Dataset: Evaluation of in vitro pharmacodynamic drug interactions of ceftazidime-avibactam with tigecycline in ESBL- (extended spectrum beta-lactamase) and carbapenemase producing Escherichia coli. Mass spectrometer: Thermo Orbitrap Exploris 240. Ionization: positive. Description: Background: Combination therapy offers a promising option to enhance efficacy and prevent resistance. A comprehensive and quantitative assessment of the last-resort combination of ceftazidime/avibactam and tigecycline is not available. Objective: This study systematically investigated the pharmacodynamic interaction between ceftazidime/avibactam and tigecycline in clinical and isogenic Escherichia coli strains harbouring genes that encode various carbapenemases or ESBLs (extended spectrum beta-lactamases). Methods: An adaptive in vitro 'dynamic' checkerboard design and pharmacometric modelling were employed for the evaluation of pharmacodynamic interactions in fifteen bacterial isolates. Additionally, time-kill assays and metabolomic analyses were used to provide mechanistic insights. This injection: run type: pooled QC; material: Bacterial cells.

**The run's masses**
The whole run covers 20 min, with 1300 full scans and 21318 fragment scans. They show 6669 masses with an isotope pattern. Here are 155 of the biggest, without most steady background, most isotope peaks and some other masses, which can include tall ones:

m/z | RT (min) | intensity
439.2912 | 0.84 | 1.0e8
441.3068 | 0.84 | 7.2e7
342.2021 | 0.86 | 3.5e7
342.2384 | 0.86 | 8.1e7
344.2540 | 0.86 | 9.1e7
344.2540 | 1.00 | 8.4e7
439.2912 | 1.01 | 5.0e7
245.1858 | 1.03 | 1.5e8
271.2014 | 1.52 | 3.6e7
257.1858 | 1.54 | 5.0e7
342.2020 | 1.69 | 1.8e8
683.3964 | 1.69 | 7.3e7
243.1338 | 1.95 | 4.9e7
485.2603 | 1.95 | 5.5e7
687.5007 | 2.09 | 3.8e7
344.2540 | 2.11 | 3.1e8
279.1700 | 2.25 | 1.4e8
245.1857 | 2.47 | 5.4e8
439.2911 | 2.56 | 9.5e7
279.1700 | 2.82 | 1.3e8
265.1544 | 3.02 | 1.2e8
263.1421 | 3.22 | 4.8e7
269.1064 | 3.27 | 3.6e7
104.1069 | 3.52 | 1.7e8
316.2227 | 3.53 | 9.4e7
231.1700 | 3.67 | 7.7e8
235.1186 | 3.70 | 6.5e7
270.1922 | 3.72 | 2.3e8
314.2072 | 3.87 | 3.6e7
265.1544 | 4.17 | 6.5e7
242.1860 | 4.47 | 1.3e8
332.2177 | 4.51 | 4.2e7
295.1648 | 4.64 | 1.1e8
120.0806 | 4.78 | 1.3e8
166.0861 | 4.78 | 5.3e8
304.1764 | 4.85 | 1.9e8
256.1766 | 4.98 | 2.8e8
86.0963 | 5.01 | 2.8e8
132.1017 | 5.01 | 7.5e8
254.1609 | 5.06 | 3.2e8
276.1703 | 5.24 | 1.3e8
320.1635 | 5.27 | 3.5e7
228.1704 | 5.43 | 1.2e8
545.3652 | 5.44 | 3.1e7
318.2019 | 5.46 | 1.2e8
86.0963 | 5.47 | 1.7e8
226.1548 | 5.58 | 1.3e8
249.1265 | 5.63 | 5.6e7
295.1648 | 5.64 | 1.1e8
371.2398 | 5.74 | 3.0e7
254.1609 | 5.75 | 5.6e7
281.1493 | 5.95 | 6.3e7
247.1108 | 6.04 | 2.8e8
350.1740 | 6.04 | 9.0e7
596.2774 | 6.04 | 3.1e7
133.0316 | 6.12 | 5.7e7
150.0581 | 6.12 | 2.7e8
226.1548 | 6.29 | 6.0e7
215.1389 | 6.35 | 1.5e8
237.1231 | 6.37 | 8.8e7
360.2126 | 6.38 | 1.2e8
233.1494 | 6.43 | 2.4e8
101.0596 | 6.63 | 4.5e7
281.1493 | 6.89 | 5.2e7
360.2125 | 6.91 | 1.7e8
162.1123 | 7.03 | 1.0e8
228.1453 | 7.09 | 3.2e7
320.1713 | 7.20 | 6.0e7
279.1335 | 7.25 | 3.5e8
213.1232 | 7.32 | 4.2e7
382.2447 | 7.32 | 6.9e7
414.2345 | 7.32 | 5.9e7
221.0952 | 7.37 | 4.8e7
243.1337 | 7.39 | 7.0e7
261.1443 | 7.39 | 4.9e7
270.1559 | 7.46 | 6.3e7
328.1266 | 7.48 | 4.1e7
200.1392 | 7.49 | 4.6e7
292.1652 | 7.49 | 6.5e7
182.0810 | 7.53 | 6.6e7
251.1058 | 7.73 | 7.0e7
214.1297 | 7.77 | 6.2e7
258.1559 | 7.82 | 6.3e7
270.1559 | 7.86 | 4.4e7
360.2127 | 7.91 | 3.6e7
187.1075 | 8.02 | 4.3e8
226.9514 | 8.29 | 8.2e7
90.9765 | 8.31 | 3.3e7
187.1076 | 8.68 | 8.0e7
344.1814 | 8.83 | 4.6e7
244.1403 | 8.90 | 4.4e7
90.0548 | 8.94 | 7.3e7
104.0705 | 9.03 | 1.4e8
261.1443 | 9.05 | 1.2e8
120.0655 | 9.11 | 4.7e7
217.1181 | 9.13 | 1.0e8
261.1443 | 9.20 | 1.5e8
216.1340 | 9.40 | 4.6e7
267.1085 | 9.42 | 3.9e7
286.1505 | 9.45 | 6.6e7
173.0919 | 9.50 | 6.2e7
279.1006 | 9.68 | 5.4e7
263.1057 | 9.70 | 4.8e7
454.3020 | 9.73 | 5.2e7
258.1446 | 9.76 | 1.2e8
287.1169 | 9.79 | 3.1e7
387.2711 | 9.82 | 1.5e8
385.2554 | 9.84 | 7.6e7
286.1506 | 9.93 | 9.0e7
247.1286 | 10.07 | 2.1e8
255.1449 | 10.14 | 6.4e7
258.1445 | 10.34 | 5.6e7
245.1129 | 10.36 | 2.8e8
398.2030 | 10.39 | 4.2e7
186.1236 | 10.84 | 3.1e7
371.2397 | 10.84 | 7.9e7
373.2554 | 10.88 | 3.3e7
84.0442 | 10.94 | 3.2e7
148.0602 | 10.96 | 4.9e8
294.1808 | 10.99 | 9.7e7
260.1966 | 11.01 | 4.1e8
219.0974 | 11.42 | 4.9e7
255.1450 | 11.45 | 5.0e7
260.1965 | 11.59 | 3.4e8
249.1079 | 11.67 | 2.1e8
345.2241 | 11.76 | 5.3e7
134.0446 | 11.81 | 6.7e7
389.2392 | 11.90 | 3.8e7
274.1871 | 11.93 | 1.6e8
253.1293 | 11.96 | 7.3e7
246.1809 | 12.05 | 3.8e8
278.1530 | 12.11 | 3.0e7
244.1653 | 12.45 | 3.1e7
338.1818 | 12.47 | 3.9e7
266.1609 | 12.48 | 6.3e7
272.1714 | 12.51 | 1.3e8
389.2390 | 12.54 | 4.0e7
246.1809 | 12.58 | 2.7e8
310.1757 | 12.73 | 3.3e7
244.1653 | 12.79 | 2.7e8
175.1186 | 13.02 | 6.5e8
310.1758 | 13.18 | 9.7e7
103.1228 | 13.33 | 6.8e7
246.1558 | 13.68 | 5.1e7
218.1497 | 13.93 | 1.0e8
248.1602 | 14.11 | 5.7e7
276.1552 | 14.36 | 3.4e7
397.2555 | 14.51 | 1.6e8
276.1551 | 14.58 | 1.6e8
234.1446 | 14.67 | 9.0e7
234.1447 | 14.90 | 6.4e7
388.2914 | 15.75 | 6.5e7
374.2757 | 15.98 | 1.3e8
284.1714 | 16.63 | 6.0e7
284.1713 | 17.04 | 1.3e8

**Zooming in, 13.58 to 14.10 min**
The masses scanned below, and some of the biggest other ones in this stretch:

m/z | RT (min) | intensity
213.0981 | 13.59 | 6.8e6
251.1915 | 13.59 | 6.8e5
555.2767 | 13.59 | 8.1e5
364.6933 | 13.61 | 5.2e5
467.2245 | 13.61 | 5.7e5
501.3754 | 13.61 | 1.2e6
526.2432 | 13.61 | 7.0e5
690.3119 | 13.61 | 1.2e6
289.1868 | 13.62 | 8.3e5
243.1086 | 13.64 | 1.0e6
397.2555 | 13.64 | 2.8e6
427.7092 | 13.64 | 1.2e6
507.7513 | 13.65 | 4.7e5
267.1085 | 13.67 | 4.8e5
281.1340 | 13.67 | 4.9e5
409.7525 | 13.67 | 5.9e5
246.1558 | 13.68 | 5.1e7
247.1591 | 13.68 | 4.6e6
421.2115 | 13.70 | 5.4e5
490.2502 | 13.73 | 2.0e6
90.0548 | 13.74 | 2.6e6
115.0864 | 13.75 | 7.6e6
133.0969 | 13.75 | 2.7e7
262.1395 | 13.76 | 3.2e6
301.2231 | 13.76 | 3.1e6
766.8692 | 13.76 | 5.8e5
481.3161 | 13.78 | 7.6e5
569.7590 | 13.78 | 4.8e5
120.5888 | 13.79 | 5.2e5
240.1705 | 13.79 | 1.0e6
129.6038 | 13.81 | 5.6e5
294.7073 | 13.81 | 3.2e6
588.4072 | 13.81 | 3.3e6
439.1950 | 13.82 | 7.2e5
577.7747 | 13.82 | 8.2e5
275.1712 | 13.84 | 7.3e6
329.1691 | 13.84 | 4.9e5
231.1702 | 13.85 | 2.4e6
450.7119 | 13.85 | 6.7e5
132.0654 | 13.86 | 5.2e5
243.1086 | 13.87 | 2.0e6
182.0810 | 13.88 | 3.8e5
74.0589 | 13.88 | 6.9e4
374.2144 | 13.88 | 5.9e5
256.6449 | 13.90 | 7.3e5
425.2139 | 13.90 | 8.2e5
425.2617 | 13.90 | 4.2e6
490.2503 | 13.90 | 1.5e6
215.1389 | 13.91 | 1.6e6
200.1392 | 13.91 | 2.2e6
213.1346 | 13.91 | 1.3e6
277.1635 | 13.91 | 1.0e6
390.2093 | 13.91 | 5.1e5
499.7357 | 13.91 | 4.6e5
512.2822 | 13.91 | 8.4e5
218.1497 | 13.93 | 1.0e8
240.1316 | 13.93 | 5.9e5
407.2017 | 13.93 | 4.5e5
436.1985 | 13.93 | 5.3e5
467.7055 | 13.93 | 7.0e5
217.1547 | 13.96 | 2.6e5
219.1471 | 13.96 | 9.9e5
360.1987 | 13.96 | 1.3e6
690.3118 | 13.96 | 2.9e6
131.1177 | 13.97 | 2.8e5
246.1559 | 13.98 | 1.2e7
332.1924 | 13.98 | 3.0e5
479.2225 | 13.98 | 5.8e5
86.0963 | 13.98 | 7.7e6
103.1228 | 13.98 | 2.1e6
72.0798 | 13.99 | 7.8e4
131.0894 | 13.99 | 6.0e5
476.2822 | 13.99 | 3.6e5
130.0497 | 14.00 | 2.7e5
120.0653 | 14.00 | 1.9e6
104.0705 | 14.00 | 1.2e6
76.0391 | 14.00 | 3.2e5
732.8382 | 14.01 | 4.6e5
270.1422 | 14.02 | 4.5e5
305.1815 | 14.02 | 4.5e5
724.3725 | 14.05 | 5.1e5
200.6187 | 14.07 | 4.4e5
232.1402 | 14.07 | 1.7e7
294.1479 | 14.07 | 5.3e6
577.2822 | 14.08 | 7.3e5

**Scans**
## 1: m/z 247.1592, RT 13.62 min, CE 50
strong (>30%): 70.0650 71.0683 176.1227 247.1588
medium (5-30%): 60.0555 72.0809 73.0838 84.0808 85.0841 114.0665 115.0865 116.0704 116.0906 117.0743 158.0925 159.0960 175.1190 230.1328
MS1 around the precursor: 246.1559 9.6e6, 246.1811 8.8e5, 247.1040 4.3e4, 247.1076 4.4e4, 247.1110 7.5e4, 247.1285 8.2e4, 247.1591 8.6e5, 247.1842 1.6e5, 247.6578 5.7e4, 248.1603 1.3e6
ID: Ion C9H20N5O3+, likely [M+H]+ of C9H19N5O3; structure open. The selected precursor is its M+1 isotope peak. (p = 0.82)

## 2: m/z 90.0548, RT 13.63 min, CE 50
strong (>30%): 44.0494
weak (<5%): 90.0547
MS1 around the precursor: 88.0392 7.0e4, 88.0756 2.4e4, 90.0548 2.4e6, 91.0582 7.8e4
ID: Ion C3H8NO2+, likely [M+H]+ of C3H7NO2; structure open. This scan alone may not settle the call. (p = 0.73).
Assigned peaks: 90.0547 = precursor | 44.0494 = C2H6N+ loss of CH2O2

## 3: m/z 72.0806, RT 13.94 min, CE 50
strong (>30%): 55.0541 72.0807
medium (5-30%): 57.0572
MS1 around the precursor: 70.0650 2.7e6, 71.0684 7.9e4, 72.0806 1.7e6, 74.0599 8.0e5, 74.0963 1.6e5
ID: Composition C4H10N+; not identified further. May be an in-source fragment. (p = 1.00).
Assigned peaks: 72.0807 = precursor | 55.0541 = C4H7+ loss of NH3

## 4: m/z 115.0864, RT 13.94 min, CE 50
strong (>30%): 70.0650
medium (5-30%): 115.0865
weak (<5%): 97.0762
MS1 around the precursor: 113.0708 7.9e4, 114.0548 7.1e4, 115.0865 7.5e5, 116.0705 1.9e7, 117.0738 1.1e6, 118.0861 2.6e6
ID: Composition C5H11N2O+; not identified further. (p = 1.00). Likely class: Carboxylic acids and derivatives.
Chance of each structure: 3-aminopiperidin-2-one, NC1CCCNC1=O as [M+H]+, p=0.14 | Ornithine, NCCCC(N)C(=O)O as [M+H-H2O]+, p=0.14 | prolinamide, NC(=O)C1CCCN1 as [M+H]+, p=0.07 | none of these, p=0.65
Assigned peaks: 115.0865 = precursor | 97.0762 = C5H9N2+ loss of H2O | 70.0650 = C4H8N+ loss of CH3NO

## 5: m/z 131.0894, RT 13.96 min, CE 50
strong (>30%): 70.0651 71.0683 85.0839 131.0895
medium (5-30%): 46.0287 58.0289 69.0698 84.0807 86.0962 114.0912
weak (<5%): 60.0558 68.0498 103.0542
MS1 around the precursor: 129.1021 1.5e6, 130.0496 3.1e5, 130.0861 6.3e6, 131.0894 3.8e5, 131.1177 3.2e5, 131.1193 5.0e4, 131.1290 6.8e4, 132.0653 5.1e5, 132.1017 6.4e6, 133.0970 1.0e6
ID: Composition C6H12NO2+; not identified further. The selected precursor is its M+1 isotope peak. The spectrum may be mixed.

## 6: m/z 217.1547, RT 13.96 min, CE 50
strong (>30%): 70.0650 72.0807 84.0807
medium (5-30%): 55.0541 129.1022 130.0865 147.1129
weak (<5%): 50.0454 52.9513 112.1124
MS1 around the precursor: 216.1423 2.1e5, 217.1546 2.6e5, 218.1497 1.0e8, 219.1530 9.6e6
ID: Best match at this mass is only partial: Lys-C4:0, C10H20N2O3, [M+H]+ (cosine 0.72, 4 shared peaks). Small ions: 147.1129 C6H15N2O2+, 130.0865 C6H12NO2+, 129.1022 C6H13N2O+, 84.0807 C5H10N+, 72.0807 C4H10N+, 70.0650 C4H8N+, 55.0541 C4H7+. Often a marker: 84.0807 (lysine or pipecolate immonium), 70.0650 (proline immonium); isomers are possible.

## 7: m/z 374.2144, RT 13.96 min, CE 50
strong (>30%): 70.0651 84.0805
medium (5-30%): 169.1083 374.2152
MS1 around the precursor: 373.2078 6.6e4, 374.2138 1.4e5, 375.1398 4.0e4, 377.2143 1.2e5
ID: Ion C14H28N7O5+, likely [M+H]+ of C14H27N7O5; structure open. This scan alone may not settle the call. (p = 0.71).
Assigned peaks: 374.2152 = precursor | 169.1083 = C7H13N4O+ | 84.0805 = C5H10N+ | 70.0651 = C4H8N+

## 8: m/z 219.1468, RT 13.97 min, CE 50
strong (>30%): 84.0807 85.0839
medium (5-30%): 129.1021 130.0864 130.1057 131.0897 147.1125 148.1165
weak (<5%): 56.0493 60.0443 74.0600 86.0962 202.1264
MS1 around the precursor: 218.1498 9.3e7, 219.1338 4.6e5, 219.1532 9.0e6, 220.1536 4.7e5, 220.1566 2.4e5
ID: Small ions: 147.1125 C6H15N2O2+, 130.0864 C6H12NO2+, 129.1021 C6H13N2O+, 84.0807 C5H10N+. Often a marker: 84.0807 (lysine or pipecolate immonium); isomers are possible. The spectrum may be mixed.

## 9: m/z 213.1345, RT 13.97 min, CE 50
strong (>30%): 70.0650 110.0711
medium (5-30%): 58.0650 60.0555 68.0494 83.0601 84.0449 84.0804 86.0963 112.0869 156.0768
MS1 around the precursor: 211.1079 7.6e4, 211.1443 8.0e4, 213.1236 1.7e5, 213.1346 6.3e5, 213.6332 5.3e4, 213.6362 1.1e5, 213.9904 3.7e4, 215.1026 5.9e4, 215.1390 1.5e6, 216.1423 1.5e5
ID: Ion C9H17N4O2+, likely [M+H]+ of C9H16N4O2; structure open. (p = 0.72). Likely class: Carboxylic acids and derivatives.
Assigned peaks: 156.0768 = C6H10N3O2+ loss of C3H7N | 112.0869 = C5H10N3+ | 110.0711 = C5H8N3+ | 86.0963 = C5H12N+ | 84.0804 = C5H10N+ | 84.0449 = C4H6NO+ | 83.0601 = C4H7N2+ | 70.0650 = C4H8N+ | 68.0494 = C4H6N+ | 58.0650 = C3H8N+

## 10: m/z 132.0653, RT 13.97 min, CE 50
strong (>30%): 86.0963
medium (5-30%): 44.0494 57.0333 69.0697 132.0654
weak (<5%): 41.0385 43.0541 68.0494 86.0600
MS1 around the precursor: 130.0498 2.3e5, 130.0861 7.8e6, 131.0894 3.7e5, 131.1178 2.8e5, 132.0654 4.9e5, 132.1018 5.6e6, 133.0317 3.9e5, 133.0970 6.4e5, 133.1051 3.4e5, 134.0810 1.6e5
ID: Composition C5H10NO3+; not identified further. Some main peaks are unassigned, so the spectrum may be mixed. The spectrum may be mixed.

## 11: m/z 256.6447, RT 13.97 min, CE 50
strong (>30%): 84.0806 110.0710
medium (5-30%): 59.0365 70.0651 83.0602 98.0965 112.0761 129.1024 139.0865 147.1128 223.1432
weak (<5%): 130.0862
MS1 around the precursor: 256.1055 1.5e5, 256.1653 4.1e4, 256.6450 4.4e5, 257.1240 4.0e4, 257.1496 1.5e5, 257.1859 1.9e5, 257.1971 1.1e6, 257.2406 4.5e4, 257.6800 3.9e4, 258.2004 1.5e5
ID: No confident match or formula.

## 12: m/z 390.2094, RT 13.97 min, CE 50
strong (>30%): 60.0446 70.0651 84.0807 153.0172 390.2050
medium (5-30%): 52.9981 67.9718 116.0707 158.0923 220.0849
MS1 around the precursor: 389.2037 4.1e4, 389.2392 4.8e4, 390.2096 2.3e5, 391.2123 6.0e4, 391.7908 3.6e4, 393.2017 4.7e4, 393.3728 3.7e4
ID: Ion C14H28N7O6+, likely [M+H]+ of C14H27N7O6; structure open. (p = 0.80). Likely class: Polypeptides. This scan alone may not settle the call.
Assigned peaks: 390.2050 = precursor | 220.0849 = C11H12N2O3+• | 158.0923 = C6H12N3O2+ | 116.0707 = C5H10NO2+ | 84.0807 = C5H10N+ | 70.0651 = C4H8N+ | 60.0446 = C2H6NO+

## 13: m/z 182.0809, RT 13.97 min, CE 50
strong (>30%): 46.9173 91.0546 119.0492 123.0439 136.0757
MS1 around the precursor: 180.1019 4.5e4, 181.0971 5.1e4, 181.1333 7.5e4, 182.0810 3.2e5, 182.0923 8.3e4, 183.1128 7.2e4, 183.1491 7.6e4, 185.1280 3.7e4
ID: [M+H]+ of C9H11NO3; a weak lead is Tyrosine, NC(Cc1ccc(O)cc1)C(=O)O or something close to it. (p = 0.53).
Chance of each structure for C9H11NO3 [M+H]+: Tyrosine, NC(Cc1ccc(O)cc1)C(=O)O, p=0.37 | 3-Hydroxyphenylalanine, NC(Cc1cccc(O)c1)C(=O)O, p=0.06 | o-Tyrosine, NC(Cc1ccccc1O)C(=O)O, p=0.03 | none of these, p=0.54
Assigned peaks: 136.0757 = C8H10NO+ loss of CH2O2 | 123.0439 = C7H7O2+ loss of C2H5NO | 119.0492 = C8H7O+ loss of CH5NO2 | 91.0546 = C7H7+ loss of C2H5NO3

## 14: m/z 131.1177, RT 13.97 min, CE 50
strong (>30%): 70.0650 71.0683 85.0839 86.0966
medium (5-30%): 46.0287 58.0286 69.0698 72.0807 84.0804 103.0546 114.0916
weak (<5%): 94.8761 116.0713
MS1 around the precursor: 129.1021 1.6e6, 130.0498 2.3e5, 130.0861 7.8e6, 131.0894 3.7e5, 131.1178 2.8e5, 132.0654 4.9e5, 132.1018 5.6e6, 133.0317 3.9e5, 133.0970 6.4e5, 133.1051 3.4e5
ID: Composition C6H15N2O+; not identified further. Some main peaks are unassigned, so the spectrum may be mixed. The spectrum may be mixed.

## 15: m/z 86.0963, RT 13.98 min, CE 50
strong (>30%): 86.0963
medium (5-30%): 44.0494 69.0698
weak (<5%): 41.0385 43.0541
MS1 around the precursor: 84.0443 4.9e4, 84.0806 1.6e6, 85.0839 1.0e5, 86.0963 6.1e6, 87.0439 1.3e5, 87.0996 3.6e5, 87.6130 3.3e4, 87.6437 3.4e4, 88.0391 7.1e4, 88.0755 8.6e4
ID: Ion C5H12N+, likely [M+H]+ of C5H11N; structure open. (p = 0.74).
Chance of each structure for C5H11N [M+H]+: pentan-2-imine, CCCC(C)=N, p=0.14 | 2-methylbutan-1-imine, CCC(C)C=N, p=0.03 | none of these, p=0.83
Assigned peaks: 86.0963 = precursor | 69.0698 = C5H9+ loss of NH3 | 44.0494 = C2H6N+ loss of C3H6 | 43.0541 = C3H7+ loss of C2H5N | 41.0385 = C3H5+ loss of C2H7N

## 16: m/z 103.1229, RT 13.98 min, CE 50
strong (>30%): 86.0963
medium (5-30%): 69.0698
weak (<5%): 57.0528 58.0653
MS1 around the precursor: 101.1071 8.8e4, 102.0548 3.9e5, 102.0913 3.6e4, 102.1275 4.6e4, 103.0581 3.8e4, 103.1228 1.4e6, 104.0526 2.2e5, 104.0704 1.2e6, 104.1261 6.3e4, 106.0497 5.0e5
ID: [M+H]+ of C5H14N2, probably Cadaverine, NCCCCCN. (p = 0.75). Likely class: Organonitrogen compounds.
Chance of each structure for C5H14N2 [M+H]+: Cadaverine, NCCCCCN, p=0.75 | none of these, p=0.25
Assigned peaks: 86.0963 = C5H12N+ loss of NH3

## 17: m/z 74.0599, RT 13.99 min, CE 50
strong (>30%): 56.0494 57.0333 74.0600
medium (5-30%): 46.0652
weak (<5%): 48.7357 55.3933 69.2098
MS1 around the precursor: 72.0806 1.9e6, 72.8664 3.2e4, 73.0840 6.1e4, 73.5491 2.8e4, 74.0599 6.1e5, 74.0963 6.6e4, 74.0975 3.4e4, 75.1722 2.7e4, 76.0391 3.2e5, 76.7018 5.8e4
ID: Ion C3H8NO+, likely [M+H]+ of C3H7NO; structure open. (p = 0.89).
Chance of each structure for C3H7NO [M+H]+: Aminoacetone, CC(=O)CN, p=0.39 | Propanamide, CCC(N)=O, p=0.09 | 2-aminoprop-2-en-1-ol, C=C(N)CO, p=0.03 | none of these, p=0.49
Assigned peaks: 74.0600 = precursor | 57.0333 = C3H5O+ loss of NH3 | 56.0494 = C3H6N+ loss of H2O | 46.0652 = C2H8N+ loss of CO

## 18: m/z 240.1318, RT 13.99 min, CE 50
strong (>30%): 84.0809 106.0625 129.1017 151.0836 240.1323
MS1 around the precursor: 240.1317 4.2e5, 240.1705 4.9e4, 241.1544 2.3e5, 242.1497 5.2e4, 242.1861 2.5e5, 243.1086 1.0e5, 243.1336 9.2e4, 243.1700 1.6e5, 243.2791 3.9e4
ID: [M+Na]+ of C9H19N3O3; a weak lead is lysyl-alanine, CC(NC(=O)C(N)CCCCN)C(=O)O or something close to it. (p = 0.60). Likely class: Carboxylic acids and derivatives. This ion alone may not settle the call.
Assigned peaks: 240.1323 = precursor | 151.0836 = C6H12N2NaO+ loss of C3H7NO2 | 129.1017 = C6H13N2O+ | 106.0625 = C5H9NNa+ | 84.0809 = C5H10N+

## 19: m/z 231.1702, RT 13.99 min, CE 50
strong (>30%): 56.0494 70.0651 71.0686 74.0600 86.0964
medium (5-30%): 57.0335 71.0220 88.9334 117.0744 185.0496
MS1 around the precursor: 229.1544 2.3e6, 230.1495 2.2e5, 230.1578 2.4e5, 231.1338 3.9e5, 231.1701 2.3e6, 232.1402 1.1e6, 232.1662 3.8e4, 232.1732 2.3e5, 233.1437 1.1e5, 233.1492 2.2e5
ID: Ion C11H23N2O3+, likely [M+H]+ of C11H22N2O3; structure open. (p = 0.81). Likely class: Carboxylic acids and derivatives.
Assigned peaks: 86.0964 = C5H12N+ | 74.0600 = C3H8NO+ | 70.0651 = C4H8N+ | 57.0335 = C3H5O+ | 56.0494 = C3H6N+

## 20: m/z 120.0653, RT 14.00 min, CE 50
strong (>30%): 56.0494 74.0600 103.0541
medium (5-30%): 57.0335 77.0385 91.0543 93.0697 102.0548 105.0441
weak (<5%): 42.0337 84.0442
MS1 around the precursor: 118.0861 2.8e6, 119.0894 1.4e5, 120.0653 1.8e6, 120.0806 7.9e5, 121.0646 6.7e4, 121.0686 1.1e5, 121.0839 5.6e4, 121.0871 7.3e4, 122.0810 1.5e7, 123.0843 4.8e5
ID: Composition C4H10NO3+; not identified further. (p = 1.00). Likely class: Carboxylic acids and derivatives.
Assigned peaks: 102.0548 = C4H8NO2+ loss of H2O | 74.0600 = C3H8NO+ loss of CH2O2 | 57.0335 = C3H5O+ loss of CH5NO2 | 56.0494 = C3H6N+ loss of CH2O2 + H2O | 42.0337 = C2H4N+ loss of C2H6O3

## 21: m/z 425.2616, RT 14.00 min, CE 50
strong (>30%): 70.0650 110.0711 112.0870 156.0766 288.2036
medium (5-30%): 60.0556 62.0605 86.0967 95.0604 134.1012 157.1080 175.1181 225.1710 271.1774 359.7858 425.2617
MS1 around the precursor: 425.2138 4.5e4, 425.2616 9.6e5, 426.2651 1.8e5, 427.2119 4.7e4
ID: Elutes with scan 9, and the two masses fit one molecule, C9H16N4O2, as [M+H]+ there and [2M+H]+ here. Without that clue: [M+H]+ of C18H32N8O4; a weak lead is CC(C)CC(NC(=O)C(N)CCCN=C(N)N)C(=O)NC(Cc1cnc[nH]1)C(=O)O or something close to it. (p = 0.52). Likely class: Polypeptides.
Chance of each structure for C18H32N8O4 [M+H]+: CC(C)CC(NC(=O)C(N)CCCN=C(N)N)C(=O)NC(Cc1cnc[nH]1)C(=O)O, p=0.13 | CCC(C)C(NC(=O)C(N)CCCN=C(N)N)C(=O)NC(Cc1cnc[nH]1)C(=O)O, p=0.06 | none of these, p=0.81
Assigned peaks: 425.2617 = precursor | 288.2036 = C12H26N5O3+ | 225.1710 = C11H21N4O+ | 175.1181 = C6H15N4O2+ | 157.1080 = C6H13N4O+ | 156.0766 = C6H10N3O2+ | 112.0870 = C5H10N3+ | 110.0711 = C5H8N3+ | 95.0604 = C5H7N2+ | 86.0967 = C5H12N+ | 70.0650 = C4H8N+ | 62.0605 = C2H8NO+

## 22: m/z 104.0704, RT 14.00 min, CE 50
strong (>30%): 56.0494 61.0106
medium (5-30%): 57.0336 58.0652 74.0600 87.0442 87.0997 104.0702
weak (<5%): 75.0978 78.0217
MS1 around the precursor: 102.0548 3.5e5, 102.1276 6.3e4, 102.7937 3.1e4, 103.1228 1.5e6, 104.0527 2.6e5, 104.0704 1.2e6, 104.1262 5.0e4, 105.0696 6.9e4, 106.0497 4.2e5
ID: Ion C4H10NO2+, likely [M+H]+ of C4H9NO2; structure open. (p = 0.86).
Chance of each structure for C4H9NO2 [M+H]+: (3-aminooxetan-3-yl)methanol, NC1(CO)COC1, p=0.11 | none of these, p=0.89
Assigned peaks: 104.0702 = precursor | 87.0442 = C4H7O2+ loss of NH3 | 74.0600 = C3H8NO+ loss of CH2O | 58.0652 = C3H8N+ loss of CH2O2 | 57.0336 = C3H5O+ loss of CH5NO | 56.0494 = C3H6N+ loss of CH4O2

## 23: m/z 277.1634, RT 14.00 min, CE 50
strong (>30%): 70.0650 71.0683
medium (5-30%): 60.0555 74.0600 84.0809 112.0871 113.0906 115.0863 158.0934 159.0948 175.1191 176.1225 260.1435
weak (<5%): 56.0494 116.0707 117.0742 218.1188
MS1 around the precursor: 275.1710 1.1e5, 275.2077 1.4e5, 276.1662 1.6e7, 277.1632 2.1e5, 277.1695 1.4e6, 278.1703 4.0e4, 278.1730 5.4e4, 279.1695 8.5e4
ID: Small ions: 115.0863 C5H11N2O+, 112.0871 C5H10N3+, 84.0809 C5H10N+, 74.0600 C3H8NO+, 70.0650 C4H8N+. Often a marker: 70.0650 (proline immonium); isomers are possible. The spectrum may be mixed.

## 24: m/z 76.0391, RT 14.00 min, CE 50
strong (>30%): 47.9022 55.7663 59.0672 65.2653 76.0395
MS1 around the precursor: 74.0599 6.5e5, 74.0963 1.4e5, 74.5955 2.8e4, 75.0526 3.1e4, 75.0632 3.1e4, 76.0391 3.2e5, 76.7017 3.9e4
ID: Ion formula probably C2H6NO2+. This scan alone may not settle the call. Some main peaks are unassigned, so the spectrum may be mixed.

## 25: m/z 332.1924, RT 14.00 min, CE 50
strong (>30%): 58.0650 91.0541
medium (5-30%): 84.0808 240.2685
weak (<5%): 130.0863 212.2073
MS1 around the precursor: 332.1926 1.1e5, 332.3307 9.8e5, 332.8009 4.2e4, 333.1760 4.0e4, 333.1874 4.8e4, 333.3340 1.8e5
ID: Small ions: 91.0541 C7H7+, 84.0808 C5H10N+, 58.0650 C3H8N+. Often a marker: 91.0541 (benzyl or tropylium); isomers are possible. The spectrum may be mixed.

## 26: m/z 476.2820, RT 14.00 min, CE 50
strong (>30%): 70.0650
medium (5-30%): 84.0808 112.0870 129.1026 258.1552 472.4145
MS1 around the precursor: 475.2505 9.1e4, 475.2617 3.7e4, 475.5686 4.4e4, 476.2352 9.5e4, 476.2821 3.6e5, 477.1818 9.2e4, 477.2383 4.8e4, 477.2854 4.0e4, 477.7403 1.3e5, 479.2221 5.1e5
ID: Ion formula probably C19H38N7O7+. (p = 0.51).
Assigned peaks: 258.1552 = C10H20N5O3+ | 129.1026 = C6H13N2O+ | 112.0870 = C5H10N3+ | 84.0808 = C5H10N+ | 70.0650 = C4H8N+

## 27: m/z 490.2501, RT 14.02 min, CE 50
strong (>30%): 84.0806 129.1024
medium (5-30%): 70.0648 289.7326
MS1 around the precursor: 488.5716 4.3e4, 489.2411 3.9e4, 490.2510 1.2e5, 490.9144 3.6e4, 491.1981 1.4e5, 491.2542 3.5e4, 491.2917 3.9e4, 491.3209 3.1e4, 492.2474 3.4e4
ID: Ion C20H36N5O9+, likely [M+H]+ of C20H35N5O9; structure open. This scan alone may not settle the call. (p = 0.89).
Assigned peaks: 129.1024 = C6H13N2O+ | 84.0806 = C5H10N+ | 70.0648 = C4H8N+

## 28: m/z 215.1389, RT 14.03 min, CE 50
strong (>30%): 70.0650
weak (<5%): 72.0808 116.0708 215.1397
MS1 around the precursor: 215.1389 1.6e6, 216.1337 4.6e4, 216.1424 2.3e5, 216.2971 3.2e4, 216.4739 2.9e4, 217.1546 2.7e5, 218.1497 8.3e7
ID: Likely H-Pro-Val-OH, CC(C)C(NC(=O)C1CCCN1)C(=O)O or a close isomer (C10H18N2O3, [M+H]+). (p = 0.78). Likely class: Carboxylic acids and derivatives.
Assigned peaks: 215.1397 = precursor | 70.0650 = C4H8N+

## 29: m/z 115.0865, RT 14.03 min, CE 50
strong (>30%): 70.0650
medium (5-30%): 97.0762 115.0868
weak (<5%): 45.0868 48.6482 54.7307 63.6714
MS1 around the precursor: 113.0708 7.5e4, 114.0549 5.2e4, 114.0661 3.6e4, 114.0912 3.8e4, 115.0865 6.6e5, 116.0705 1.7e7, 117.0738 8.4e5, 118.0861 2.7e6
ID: Composition C5H11N2O+; not identified further. (p = 1.00). Likely class: Carboxylic acids and derivatives.
Chance of each structure: 3-aminopiperidin-2-one, NC1CCCNC1=O as [M+H]+, p=0.27 | Ornithine, NCCCC(N)C(=O)O as [M+H-H2O]+, p=0.27 | prolinamide, NC(=O)C1CCCN1 as [M+H]+, p=0.07 | none of these, p=0.39
Assigned peaks: 115.0868 = precursor | 97.0762 = C5H9N2+ loss of H2O | 70.0650 = C4H8N+ loss of CH3NO

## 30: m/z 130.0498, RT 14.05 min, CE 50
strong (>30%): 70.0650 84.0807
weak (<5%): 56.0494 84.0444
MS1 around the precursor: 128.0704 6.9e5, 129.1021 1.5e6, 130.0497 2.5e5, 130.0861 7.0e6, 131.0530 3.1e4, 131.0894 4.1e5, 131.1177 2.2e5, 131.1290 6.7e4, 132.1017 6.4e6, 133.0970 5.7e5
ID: Ion formula probably C5H8NO3+. May be an in-source fragment. The spectrum may be mixed.

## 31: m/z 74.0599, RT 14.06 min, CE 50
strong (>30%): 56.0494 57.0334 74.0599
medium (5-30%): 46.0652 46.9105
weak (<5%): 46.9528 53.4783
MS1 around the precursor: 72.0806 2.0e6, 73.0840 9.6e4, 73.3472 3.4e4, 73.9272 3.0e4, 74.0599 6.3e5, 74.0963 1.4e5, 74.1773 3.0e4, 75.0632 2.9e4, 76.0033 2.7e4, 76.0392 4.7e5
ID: Composition C3H8NO+; not identified further. May be an in-source fragment. (p = 1.00).
Assigned peaks: 74.0599 = precursor | 57.0334 = C3H5O+ loss of NH3 | 56.0494 = C3H6N+ loss of H2O | 46.0652 = C2H8N+ loss of CO

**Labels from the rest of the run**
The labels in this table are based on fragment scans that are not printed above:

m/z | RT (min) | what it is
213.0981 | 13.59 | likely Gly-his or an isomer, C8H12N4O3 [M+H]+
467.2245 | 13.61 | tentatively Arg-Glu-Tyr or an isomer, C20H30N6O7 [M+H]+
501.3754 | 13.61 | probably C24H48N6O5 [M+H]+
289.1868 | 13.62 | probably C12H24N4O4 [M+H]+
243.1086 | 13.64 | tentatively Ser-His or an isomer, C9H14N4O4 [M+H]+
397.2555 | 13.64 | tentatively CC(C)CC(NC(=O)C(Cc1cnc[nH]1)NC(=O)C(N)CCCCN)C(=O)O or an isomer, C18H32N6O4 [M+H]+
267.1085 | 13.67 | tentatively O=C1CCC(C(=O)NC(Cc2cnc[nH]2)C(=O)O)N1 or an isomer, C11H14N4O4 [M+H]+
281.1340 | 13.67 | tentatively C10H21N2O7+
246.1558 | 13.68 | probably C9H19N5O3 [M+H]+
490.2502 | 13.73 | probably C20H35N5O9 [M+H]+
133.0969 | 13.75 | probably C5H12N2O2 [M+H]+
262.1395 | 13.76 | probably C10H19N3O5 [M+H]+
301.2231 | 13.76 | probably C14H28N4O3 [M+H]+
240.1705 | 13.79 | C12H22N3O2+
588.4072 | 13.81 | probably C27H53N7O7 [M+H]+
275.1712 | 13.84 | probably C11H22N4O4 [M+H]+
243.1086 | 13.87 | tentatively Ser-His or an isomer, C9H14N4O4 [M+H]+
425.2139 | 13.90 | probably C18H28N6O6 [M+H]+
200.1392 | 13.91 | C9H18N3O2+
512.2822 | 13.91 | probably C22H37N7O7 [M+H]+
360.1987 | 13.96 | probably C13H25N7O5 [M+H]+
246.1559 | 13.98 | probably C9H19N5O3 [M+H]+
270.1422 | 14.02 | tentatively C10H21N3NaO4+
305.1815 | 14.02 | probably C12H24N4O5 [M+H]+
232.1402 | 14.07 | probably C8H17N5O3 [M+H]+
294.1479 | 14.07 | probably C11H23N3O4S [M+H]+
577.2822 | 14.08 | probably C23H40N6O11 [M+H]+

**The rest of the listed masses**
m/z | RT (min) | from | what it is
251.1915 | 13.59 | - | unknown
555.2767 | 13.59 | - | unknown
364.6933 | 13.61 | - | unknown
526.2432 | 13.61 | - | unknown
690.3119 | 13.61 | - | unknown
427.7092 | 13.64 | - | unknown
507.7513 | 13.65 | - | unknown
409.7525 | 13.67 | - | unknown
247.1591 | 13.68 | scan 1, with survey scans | probably an isotope peak of 246.1558
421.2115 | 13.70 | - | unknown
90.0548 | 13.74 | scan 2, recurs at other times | probably C3H7NO2 [M+H]+ (perhaps background, or a peak's tail)
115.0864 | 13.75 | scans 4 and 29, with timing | probably [M+H-H2O]+ of the molecule that gives 133.0969 (C5H12N2O2)
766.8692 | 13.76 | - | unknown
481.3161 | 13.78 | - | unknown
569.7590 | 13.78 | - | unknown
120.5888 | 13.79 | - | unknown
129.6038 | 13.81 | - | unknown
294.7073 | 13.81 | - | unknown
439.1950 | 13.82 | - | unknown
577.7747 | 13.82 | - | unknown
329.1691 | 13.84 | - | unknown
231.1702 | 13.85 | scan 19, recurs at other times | probably C11H22N2O3 [M+H]+ (perhaps background, or a peak's tail)
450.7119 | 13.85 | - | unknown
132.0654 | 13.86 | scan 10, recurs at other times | probably C5H10NO3+ (the spectrum may be mixed) (perhaps background, or a peak's tail)
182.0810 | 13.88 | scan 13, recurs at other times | tentatively Tyrosine or an isomer, C9H11NO3 [M+H]+ (perhaps background, or a peak's tail)
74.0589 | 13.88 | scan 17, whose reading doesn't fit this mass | unknown
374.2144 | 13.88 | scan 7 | probably C14H27N7O5 [M+H]+
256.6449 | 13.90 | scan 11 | unknown
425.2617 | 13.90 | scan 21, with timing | tentatively CC(C)CC(NC(=O)C(N)CCCN=C(N)N)C(=O)NC(Cc1cnc[nH]1)C(=O)O or an isomer, C18H32N8O4 [M+H]+, though it may just be [2M+H]+ of the molecule that gives 213.1346 (C9H16N4O2)
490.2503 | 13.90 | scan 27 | probably C20H35N5O9 [M+H]+
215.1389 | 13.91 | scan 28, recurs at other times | likely H-Pro-Val-OH or an isomer, C10H18N2O3 [M+H]+ (perhaps background, or a peak's tail)
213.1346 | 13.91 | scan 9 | probably C9H16N4O2 [M+H]+
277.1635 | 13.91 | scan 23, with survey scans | probably an isotope peak of 276.1663
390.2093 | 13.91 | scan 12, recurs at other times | probably C14H27N7O6 [M+H]+ (perhaps background, or a peak's tail)
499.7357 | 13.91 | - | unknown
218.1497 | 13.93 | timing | probably [M+H]+ of the molecule that gives 240.1316 (tentatively lysyl-alanine or an isomer)
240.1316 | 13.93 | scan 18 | tentatively lysyl-alanine or an isomer, C9H19N3O3 [M+Na]+
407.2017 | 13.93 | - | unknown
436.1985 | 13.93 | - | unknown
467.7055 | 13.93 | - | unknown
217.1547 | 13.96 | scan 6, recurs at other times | unknown (perhaps background, or a peak's tail)
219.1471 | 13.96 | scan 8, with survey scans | probably an isotope peak of 218.1497
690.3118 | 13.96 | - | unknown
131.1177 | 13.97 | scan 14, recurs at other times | probably C6H15N2O+ (the spectrum may be mixed) (perhaps background, or a peak's tail)
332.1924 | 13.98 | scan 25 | unknown
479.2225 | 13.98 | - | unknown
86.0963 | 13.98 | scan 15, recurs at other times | probably C5H11N [M+H]+ (perhaps background, or a peak's tail)
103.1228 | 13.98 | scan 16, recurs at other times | likely Cadaverine, C5H14N2 [M+H]+ (perhaps background, or a peak's tail)
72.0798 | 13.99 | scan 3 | C4H10N+
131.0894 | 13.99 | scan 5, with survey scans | probably an isotope peak of 130.0861
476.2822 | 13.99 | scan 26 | tentatively C19H38N7O7+
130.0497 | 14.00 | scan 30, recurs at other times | tentatively C5H8NO3+ (the spectrum may be mixed) (perhaps background, or a peak's tail)
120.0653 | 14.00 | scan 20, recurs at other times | C4H10NO3+ (perhaps background, or a peak's tail)
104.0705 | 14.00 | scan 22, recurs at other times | probably C4H9NO2 [M+H]+ (perhaps background, or a peak's tail)
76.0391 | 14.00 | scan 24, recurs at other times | tentatively C2H6NO2+ (the spectrum may be mixed) (perhaps background, or a peak's tail)
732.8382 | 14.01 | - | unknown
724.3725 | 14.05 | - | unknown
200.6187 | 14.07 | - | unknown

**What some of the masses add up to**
- At 13.75 min, 2 masses probably come from one molecule, C5H12N2O2: 133.0969 [M+H]+ and 115.0864 [M+H-H2O]+.
- At 13.93 min, 2 masses probably come from one molecule, tentatively lysyl-alanine or an isomer (C9H19N3O3): 240.1316 [M+Na]+ and 218.1497 [M+H]+.